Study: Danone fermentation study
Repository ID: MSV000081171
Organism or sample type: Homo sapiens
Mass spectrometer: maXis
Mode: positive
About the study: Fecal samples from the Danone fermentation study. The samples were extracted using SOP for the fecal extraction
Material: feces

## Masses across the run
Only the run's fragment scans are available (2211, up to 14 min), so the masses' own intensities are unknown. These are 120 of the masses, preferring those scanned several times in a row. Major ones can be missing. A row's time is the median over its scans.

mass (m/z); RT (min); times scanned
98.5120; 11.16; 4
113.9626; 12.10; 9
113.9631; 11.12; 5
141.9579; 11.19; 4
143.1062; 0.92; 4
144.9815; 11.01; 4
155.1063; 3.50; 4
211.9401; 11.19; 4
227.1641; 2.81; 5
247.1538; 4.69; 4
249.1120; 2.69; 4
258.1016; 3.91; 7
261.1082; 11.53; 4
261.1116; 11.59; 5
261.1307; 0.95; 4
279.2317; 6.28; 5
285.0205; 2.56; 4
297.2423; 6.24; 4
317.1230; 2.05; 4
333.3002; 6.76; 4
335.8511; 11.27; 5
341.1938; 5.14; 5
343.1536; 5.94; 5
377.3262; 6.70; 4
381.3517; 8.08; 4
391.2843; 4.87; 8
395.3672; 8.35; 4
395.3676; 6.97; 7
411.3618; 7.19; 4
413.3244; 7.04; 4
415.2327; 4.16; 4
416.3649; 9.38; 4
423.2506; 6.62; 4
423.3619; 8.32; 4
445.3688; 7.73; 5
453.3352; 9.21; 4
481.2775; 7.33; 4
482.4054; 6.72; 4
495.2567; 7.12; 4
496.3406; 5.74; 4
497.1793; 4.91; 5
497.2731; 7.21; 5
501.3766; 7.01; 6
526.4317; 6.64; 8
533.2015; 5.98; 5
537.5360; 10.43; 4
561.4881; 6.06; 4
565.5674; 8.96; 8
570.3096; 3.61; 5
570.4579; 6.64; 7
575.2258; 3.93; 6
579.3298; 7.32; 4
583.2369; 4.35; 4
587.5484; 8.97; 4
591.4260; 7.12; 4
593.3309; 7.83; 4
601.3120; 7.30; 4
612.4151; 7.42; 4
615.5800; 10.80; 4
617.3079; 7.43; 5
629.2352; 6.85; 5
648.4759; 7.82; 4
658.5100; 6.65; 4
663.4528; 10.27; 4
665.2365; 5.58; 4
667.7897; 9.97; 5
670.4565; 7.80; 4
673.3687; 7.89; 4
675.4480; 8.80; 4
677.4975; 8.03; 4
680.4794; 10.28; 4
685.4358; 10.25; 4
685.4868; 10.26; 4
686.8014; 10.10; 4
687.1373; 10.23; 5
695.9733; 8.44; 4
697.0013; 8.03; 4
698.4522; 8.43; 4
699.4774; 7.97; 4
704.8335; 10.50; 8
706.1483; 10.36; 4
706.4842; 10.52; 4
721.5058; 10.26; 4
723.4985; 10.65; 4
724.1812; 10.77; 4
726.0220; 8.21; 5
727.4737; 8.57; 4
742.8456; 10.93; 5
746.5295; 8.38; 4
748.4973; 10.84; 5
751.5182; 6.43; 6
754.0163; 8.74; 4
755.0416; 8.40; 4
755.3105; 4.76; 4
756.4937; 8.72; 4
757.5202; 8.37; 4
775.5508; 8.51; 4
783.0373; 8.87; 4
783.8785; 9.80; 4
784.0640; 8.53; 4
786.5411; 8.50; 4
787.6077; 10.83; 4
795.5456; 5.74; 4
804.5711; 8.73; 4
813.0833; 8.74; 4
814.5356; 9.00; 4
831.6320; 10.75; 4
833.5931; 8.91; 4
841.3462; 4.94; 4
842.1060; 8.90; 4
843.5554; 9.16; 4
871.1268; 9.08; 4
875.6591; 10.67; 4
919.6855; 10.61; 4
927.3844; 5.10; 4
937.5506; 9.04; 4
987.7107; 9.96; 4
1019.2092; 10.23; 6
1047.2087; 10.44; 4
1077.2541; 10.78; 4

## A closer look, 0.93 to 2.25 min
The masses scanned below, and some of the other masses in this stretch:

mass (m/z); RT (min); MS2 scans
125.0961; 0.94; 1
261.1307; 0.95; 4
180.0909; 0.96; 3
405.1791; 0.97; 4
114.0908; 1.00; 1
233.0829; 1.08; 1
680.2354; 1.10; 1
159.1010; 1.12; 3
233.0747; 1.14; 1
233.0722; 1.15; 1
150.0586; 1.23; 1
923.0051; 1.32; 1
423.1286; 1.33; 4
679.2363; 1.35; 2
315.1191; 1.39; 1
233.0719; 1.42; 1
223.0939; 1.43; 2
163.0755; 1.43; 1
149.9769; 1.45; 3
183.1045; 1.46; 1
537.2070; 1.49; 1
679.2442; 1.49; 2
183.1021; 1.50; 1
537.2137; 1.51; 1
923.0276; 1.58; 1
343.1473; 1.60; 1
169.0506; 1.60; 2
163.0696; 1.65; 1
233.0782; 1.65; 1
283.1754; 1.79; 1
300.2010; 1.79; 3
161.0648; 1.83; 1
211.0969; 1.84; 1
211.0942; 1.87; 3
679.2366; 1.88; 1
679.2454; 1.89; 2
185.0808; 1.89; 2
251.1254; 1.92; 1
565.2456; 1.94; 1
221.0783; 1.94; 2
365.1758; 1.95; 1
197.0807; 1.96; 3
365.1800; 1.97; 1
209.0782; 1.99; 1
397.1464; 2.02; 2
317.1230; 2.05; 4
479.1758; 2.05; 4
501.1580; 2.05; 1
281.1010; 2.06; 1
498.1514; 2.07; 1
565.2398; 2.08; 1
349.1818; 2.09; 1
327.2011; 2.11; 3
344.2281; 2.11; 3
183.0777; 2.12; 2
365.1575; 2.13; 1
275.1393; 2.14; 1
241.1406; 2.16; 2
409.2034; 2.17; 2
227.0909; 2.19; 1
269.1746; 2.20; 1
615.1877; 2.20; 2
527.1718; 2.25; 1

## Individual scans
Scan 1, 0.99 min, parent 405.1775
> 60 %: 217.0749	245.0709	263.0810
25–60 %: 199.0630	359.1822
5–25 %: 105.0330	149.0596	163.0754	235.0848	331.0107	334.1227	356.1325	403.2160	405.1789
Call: Ion formula probably C22H26N2NaO4+. This scan alone may not settle the call. Confidence 0.71.
Annotated peaks:
- 405.1789 precursor
- 263.0810 C16H11N2O2+
- 235.0848 C13H12N2NaO+
- 217.0749 C15H9N2+
- 199.0630 C12H9NO2+•
- 163.0754 C10H11O2+
- 149.0596 C9H9O2+
- 105.0330 C7H5O+

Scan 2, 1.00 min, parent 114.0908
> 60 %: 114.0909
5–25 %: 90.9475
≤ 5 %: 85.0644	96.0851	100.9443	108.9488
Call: Ion formula C6H12NO+; adduct and structure open. This scan alone may not settle the call.

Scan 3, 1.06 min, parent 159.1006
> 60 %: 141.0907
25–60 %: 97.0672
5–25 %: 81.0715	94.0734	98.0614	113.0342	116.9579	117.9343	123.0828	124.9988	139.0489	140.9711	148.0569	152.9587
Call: C8H15O3+; most likely C8H14O3 as [M+H]+. No structure assigned. This scan alone may not settle the call. Confidence 0.87.
Annotated peaks:
- 141.0907 C8H13O2+ loss of H2O

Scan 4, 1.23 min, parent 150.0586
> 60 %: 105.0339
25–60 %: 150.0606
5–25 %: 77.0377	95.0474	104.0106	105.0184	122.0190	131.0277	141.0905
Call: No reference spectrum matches. No formula scored well.

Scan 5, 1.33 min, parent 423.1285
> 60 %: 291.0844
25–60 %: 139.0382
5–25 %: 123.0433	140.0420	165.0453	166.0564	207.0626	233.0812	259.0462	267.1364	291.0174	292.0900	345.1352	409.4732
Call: Tentatively Oc1ccc(C2Oc3cc(OC4OCC(O)C(O)C4O)cc(O)c3CC2O)cc1O or a related isomer (C20H22O10, [M+H]+). Confidence 0.58. Likely class: Flavonoids.
Chance of each structure for C20H22O10 [M+H]+:
- Oc1ccc(C2Oc3cc(OC4OCC(O)C(O)C4O)cc(O)c3CC2O)cc1O, p=0.22
- OCC1OC(Oc2cc(O)c3c(c2)OC(c2ccc(O)c(O)c2)C(O)C3)C(O)C1O, p=0.13
- none of these, p=0.65
Annotated peaks:
- 291.0844 C15H15O6+
- 267.1364 C18H19O2+
- 233.0812 C13H13O4+
- 139.0382 C7H7O3+
- 123.0433 C7H7O2+

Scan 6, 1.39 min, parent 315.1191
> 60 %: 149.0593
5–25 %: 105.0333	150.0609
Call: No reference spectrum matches. Ranked ion formulas (unconfirmed): C13H19N2O7+, score 0.32.

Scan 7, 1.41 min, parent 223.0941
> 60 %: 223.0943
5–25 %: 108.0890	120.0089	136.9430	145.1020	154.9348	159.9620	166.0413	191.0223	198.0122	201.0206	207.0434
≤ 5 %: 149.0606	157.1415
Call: Ion formula probably C10H16NaO4+. This scan alone may not settle the call.

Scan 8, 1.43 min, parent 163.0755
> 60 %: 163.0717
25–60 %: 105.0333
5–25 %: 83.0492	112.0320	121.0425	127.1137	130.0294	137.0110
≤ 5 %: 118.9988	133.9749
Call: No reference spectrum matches. Ranked ion formulas (unconfirmed): C10H11O2+, score 0.40. Fragments with one fitting formula: 83.0492 C5H7O+.

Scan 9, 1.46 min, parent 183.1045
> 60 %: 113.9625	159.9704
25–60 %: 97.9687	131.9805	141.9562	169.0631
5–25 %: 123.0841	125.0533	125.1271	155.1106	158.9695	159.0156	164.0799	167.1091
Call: Likely inorganic or metal-containing ion. This scan alone may not settle the call. Confidence 0.68.

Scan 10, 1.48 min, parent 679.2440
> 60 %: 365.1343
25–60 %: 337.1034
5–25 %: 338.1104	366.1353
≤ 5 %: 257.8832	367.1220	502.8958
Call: C35H35N8O5S+; most likely C35H34N8O5S as [M+H]+. No structure assigned. This scan alone may not settle the call. Confidence 0.74.
Chance of each structure for C35H34N8O5S [M+H]+:
- [C-]#[N+]C(=Cc1cc2c(s1)-c1ccc(N(C)CCOC(=O)NCc3ccc(COc4nc(N)nc5nc[nH]c45)cc3)cc1C2(C)C)C(=O)OC, p=0.22
- COC(=O)C(C#N)=Cc1cc2c(s1)-c1ccc(N(C)CCOC(=O)NCc3ccc(COc4nc(N)nc5nc[nH]c45)cc3)cc1C2(C)C, p=0.08
- none of these, p=0.70

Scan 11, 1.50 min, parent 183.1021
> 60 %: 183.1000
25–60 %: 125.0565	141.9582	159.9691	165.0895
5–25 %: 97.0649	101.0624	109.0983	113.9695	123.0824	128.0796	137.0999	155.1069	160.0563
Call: Ion formula C10H15O3+; adduct and structure open. This scan alone may not settle the call.

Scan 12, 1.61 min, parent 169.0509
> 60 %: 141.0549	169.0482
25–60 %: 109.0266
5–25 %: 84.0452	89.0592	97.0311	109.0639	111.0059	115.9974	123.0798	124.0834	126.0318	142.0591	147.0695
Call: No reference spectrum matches. No formula scored well. Precursor loses CO to 141.0549. Fragments with one fitting formula: 141.0549 C7H9O3+, 89.0592 C4H9O2+.

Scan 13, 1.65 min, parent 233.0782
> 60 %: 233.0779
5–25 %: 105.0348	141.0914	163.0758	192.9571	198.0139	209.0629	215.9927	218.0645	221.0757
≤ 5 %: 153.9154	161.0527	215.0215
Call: Ion formula C11H14NaO4+; adduct and structure open. This ion alone may not settle the call.

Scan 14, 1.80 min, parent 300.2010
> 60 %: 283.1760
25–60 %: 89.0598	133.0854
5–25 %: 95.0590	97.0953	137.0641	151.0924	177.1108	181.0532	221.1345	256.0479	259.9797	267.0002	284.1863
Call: Tentatively Hexaethylene glycol, OCCOCCOCCOCCOCCOCCO (C12H26O7, [M+NH4]+). Confidence 0.58.
Chance of each structure for C12H26O7 [M+NH4]+:
- Hexaethylene glycol, OCCOCCOCCOCCOCCOCCO, p=0.58
- none of these, p=0.42
Annotated peaks:
- 283.1760 C12H27O7+ loss of NH3
- 133.0854 C6H13O3+
- 89.0598 C4H9O2+

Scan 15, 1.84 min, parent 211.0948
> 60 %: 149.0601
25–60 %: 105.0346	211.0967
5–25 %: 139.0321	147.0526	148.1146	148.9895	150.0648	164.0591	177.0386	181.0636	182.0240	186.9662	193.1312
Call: Ion formula probably C9H16NaO4+. This scan alone may not settle the call.

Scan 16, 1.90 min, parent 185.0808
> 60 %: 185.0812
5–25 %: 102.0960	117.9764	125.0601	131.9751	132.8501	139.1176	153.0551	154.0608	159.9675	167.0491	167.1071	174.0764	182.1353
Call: Ion formula C9H13O4+; adduct and structure open.

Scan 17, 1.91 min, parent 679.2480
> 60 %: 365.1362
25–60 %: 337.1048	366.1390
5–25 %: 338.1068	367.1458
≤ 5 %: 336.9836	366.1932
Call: Ion formula probably C35H35N8O5S+. This scan alone may not settle the call. Confidence 0.69.
Chance of each structure for C35H34N8O5S [M+H]+:
- [C-]#[N+]C(=Cc1cc2c(s1)-c1ccc(N(C)CCOC(=O)NCc3ccc(COc4nc(N)nc5nc[nH]c45)cc3)cc1C2(C)C)C(=O)OC, p=0.19
- COC(=O)C(C#N)=Cc1cc2c(s1)-c1ccc(N(C)CCOC(=O)NCc3ccc(COc4nc(N)nc5nc[nH]c45)cc3)cc1C2(C)C, p=0.10
- none of these, p=0.71

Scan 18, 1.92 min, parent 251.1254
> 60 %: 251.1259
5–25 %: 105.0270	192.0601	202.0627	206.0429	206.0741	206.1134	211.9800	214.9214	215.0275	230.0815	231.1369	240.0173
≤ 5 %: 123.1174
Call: Ion formula probably C12H20NaO4+. This scan alone may not settle the call.

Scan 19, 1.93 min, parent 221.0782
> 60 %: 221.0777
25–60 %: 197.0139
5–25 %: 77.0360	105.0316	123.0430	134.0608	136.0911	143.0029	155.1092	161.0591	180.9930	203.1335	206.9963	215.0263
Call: Ion formula probably C10H14NaO4+. This scan alone may not settle the call.

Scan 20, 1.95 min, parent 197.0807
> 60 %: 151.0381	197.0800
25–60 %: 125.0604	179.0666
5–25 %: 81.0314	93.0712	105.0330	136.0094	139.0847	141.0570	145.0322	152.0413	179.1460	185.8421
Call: C10H13O4+; most likely C10H12O4 as [M+H]+. No structure assigned. Confidence 0.80.
Annotated peaks:
- 197.0800 precursor
- 151.0381 C8H7O3+ loss of C2H6O
- 125.0604 C7H9O2+ loss of C3H4O2
- 105.0330 C7H5O+ loss of C3H8O3

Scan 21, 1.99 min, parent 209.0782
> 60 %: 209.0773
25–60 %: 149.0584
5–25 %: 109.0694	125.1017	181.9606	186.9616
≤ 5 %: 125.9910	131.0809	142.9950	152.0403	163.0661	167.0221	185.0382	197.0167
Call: Ion formula probably C9H14NaO4+. This scan alone may not settle the call.

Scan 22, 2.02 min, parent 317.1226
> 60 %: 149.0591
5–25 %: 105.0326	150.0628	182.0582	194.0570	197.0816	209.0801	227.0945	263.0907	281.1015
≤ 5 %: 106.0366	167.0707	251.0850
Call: Ion formula probably C14H21O8+. May be an in-source fragment. Confidence 0.84.
Annotated peaks:
- 281.1015 C14H17O6+ loss of 2 H2O
- 263.0907 C14H15O5+ loss of 3 H2O
- 209.0801 C11H13O4+
- 197.0816 C10H13O4+
- 167.0707 C9H11O3+
- 149.0591 C9H9O2+
- 105.0326 C7H5O+

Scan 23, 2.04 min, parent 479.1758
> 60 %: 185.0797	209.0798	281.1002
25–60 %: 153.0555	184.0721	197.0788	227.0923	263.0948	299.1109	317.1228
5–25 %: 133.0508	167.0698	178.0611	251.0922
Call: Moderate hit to Kelampayoside A, COc1cc(OC2OC(COC3OCC(O)(CO)C3O)C(O)C(O)C2O)cc(OC)c1OC; C20H30O13 as [M+H]+. The formula is firmer than the structure. Alternative with the same formula: 2-[(3,4,5-trihydroxyoxan-2-yl)oxymethyl]-6-(3,4,5-trimethoxyphenoxy)oxane-3,4,5-triol (COc1cc(OC2OC(COC3OCC(O)C(O)C3O)C(O)C(O)C2O)cc(OC)c1OC).
Annotated peaks:
- 299.1109 C14H19O7+
- 281.1002 C14H17O6+
- 251.0922 C13H15O5+
- 227.0923 C11H15O5+
- 209.0798 C11H13O4+
- 185.0797 C9H13O4+
- 167.0698 C9H11O3+

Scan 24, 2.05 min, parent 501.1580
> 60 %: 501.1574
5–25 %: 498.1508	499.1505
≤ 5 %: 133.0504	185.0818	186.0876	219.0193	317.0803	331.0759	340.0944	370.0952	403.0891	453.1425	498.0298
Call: Elutes with scan 23, and the two masses fit one molecule, C20H30O13, as [M+H]+ there and [M+Na]+ here. So this ion is probably C20H30NaO13+.

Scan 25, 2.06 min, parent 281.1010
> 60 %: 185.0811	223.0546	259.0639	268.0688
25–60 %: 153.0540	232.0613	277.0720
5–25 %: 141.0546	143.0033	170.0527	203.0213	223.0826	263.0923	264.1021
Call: Ion formula probably C14H17O6+. May be an in-source fragment. Much of the strong signal is not assigned to this ion.

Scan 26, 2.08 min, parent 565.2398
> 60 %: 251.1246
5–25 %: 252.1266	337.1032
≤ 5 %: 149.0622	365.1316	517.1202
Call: Ion formula probably C30H38NaO9+. This scan alone may not settle the call. Confidence 0.77.
Chance of each structure for C30H38O9 [M+Na]+:
- 7-Deacetoxy-7-Oxokhivorin, CC(=O)OC1CC(OC(C)=O)C2(C)C(CC(=O)C3(C)C2CCC2(C)C(c4ccoc4)OC(=O)C4OC423)C1(C)C, p=0.16
- none of these, p=0.84
Annotated peaks:
- 337.1032 C18H18NaO5+
- 251.1246 C12H20NaO4+

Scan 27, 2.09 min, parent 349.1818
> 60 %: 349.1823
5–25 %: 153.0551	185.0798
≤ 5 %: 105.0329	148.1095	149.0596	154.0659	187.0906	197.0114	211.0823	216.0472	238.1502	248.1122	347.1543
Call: Ion formula probably C14H30NaO8+. This ion alone may not settle the call.

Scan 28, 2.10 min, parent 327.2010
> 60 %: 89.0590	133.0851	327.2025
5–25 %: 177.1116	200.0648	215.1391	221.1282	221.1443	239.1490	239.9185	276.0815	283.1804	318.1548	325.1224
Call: Tentatively heptaethylene glycol, OCCOCCOCCOCCOCCOCCOCCO (C14H30O8, [M+H]+). This scan alone may not settle the call. Confidence 0.54.
Chance of each structure for C14H30O8 [M+H]+:
- heptaethylene glycol, OCCOCCOCCOCCOCCOCCOCCO, p=0.54
- CCOC(O)COCCOCCOCCOCCOCCO, p=0.04
- none of these, p=0.42
Annotated peaks:
- 327.2025 precursor
- 239.1490 C10H23O6+ loss of C4H8O2
- 177.1116 C8H17O4+
- 133.0851 C6H13O3+
- 89.0590 C4H9O2+

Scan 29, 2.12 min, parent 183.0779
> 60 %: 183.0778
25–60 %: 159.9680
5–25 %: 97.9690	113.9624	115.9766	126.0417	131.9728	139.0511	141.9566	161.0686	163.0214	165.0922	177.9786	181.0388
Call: Ion formula probably C6H16O4P+. The call may need more than this one scan. Much of the strong signal is not assigned to this ion.

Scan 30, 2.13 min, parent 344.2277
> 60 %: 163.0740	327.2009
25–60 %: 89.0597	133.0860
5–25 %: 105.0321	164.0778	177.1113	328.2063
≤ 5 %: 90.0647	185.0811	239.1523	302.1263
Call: Appears at about the same time as scan 28, and the two masses fit one molecule, C14H30O8, as [M+H]+ there and [M+NH4]+ here. Tentatively heptaethylene glycol, OCCOCCOCCOCCOCCOCCOCCO (C14H30O8, [M+NH4]+). This scan alone may not settle the call. Confidence 0.52.
Chance of each structure for C14H30O8 [M+NH4]+:
- heptaethylene glycol, OCCOCCOCCOCCOCCOCCOCCO, p=0.52
- none of these, p=0.48
Annotated peaks:
- 327.2009 C14H31O8+ loss of NH3
- 185.0811 C9H13O4+
- 177.1113 C8H17O4+
- 133.0860 C6H13O3+
- 89.0597 C4H9O2+

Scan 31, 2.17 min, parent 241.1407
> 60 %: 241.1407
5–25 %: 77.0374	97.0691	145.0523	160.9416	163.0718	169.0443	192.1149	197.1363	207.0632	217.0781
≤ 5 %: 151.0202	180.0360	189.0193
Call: Ion formula probably C11H22NaO4+. This scan alone may not settle the call.

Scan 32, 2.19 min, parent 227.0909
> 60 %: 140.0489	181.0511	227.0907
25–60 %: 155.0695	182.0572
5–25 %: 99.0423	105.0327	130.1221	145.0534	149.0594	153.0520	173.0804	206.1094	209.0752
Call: Ion formula probably C11H15O5+.

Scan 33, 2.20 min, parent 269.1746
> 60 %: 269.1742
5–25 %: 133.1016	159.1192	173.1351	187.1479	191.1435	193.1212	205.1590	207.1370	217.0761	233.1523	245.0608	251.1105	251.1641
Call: Ion formula C15H25O4+; adduct and structure open.

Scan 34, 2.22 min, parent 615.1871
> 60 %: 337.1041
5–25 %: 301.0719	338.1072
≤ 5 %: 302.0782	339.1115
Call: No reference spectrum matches. Ranked ion formulas (unconfirmed): C22H35N2O18+, score 0.09.

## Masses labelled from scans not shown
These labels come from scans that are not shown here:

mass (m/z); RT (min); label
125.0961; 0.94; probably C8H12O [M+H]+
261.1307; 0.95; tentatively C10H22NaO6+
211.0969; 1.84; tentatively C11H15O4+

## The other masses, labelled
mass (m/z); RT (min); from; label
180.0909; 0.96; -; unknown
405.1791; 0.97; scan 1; tentatively C22H26N2NaO4+
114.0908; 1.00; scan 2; probably C6H12NO+
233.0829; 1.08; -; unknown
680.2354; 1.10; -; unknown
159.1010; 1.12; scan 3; probably C8H14O3 [M+H]+
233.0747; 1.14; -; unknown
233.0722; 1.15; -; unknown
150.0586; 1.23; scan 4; unknown
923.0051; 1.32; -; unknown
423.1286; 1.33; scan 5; tentatively Oc1ccc(C2Oc3cc(OC4OCC(O)C(O)C4O)cc(O)c3CC2O)cc1O or an isomer, C20H22O10 [M+H]+
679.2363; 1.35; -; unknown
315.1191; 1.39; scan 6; unknown
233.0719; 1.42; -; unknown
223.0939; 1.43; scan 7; tentatively C10H16NaO4+
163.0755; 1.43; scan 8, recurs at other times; unknown (perhaps background, or a peak's tail)
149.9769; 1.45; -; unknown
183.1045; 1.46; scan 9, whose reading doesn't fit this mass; unknown
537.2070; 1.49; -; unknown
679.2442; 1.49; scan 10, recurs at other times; probably C35H34N8O5S [M+H]+ (perhaps background, or a peak's tail)
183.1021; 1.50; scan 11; probably C10H15O3+
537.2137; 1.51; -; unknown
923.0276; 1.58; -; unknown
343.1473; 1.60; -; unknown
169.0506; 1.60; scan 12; unknown
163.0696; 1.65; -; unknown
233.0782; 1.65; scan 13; probably C11H14NaO4+
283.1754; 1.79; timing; probably [M+H]+ of the molecule that gives 300.2010 (tentatively Hexaethylene glycol), usually a lab contaminant
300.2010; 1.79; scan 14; tentatively Hexaethylene glycol, C12H26O7 [M+NH4]+, usually a lab contaminant
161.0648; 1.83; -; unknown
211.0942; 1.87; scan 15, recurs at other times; tentatively C9H16NaO4+ (perhaps background, or a peak's tail)
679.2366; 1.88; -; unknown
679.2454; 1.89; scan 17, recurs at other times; tentatively C35H35N8O5S+ (perhaps background, or a peak's tail)
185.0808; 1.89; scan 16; probably C9H13O4+
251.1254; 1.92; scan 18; tentatively C12H20NaO4+
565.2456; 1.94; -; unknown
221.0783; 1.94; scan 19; tentatively C10H14NaO4+
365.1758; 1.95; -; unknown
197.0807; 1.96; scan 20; probably C10H12O4 [M+H]+
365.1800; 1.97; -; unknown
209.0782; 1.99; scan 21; tentatively C9H14NaO4+
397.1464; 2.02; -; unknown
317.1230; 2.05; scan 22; tentatively C14H21O8+
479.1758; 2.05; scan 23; tentatively Kelampayoside A or an isomer, C20H30O13 [M+H]+
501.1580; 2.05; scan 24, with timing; probably [M+Na]+ of the molecule that gives 479.1758 (tentatively Kelampayoside A or an isomer)
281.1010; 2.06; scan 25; tentatively C14H17O6+ (the spectrum may be mixed)
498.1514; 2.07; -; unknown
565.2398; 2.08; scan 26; tentatively C30H38NaO9+
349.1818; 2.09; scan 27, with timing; probably [M+Na]+ of the molecule that gives 327.2011 (tentatively heptaethylene glycol), usually a lab contaminant
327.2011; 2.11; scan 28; tentatively heptaethylene glycol, C14H30O8 [M+H]+, usually a lab contaminant
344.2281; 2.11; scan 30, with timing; probably [M+NH4]+ of the molecule that gives 327.2011 (tentatively heptaethylene glycol), usually a lab contaminant
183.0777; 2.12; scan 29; tentatively C6H16O4P+ (the spectrum may be mixed)
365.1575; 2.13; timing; probably [M+K]+ of the molecule that gives 327.2011 (tentatively heptaethylene glycol), usually a lab contaminant
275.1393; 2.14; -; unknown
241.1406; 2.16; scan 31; tentatively C11H22NaO4+
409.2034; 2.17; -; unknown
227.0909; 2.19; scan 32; tentatively C11H15O5+
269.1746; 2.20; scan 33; probably C15H25O4+
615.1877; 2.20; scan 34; unknown
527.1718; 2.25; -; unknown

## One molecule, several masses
- At 1.79 min, 2 masses probably come from one molecule, tentatively Hexaethylene glycol (C12H26O7), usually a lab contaminant: 300.2010 [M+NH4]+ and 283.1754 [M+H]+.
- At 2.05 min, 2 masses probably come from one molecule, tentatively Kelampayoside A or an isomer (C20H30O13): 479.1758 [M+H]+ and 501.1580 [M+Na]+.
- At 2.11 min, 4 masses probably come from one molecule, tentatively heptaethylene glycol (C14H30O8), usually a lab contaminant: 327.2011 [M+H]+, 349.1818 [M+Na]+, 344.2281 [M+NH4]+ and 365.1575 [M+K]+.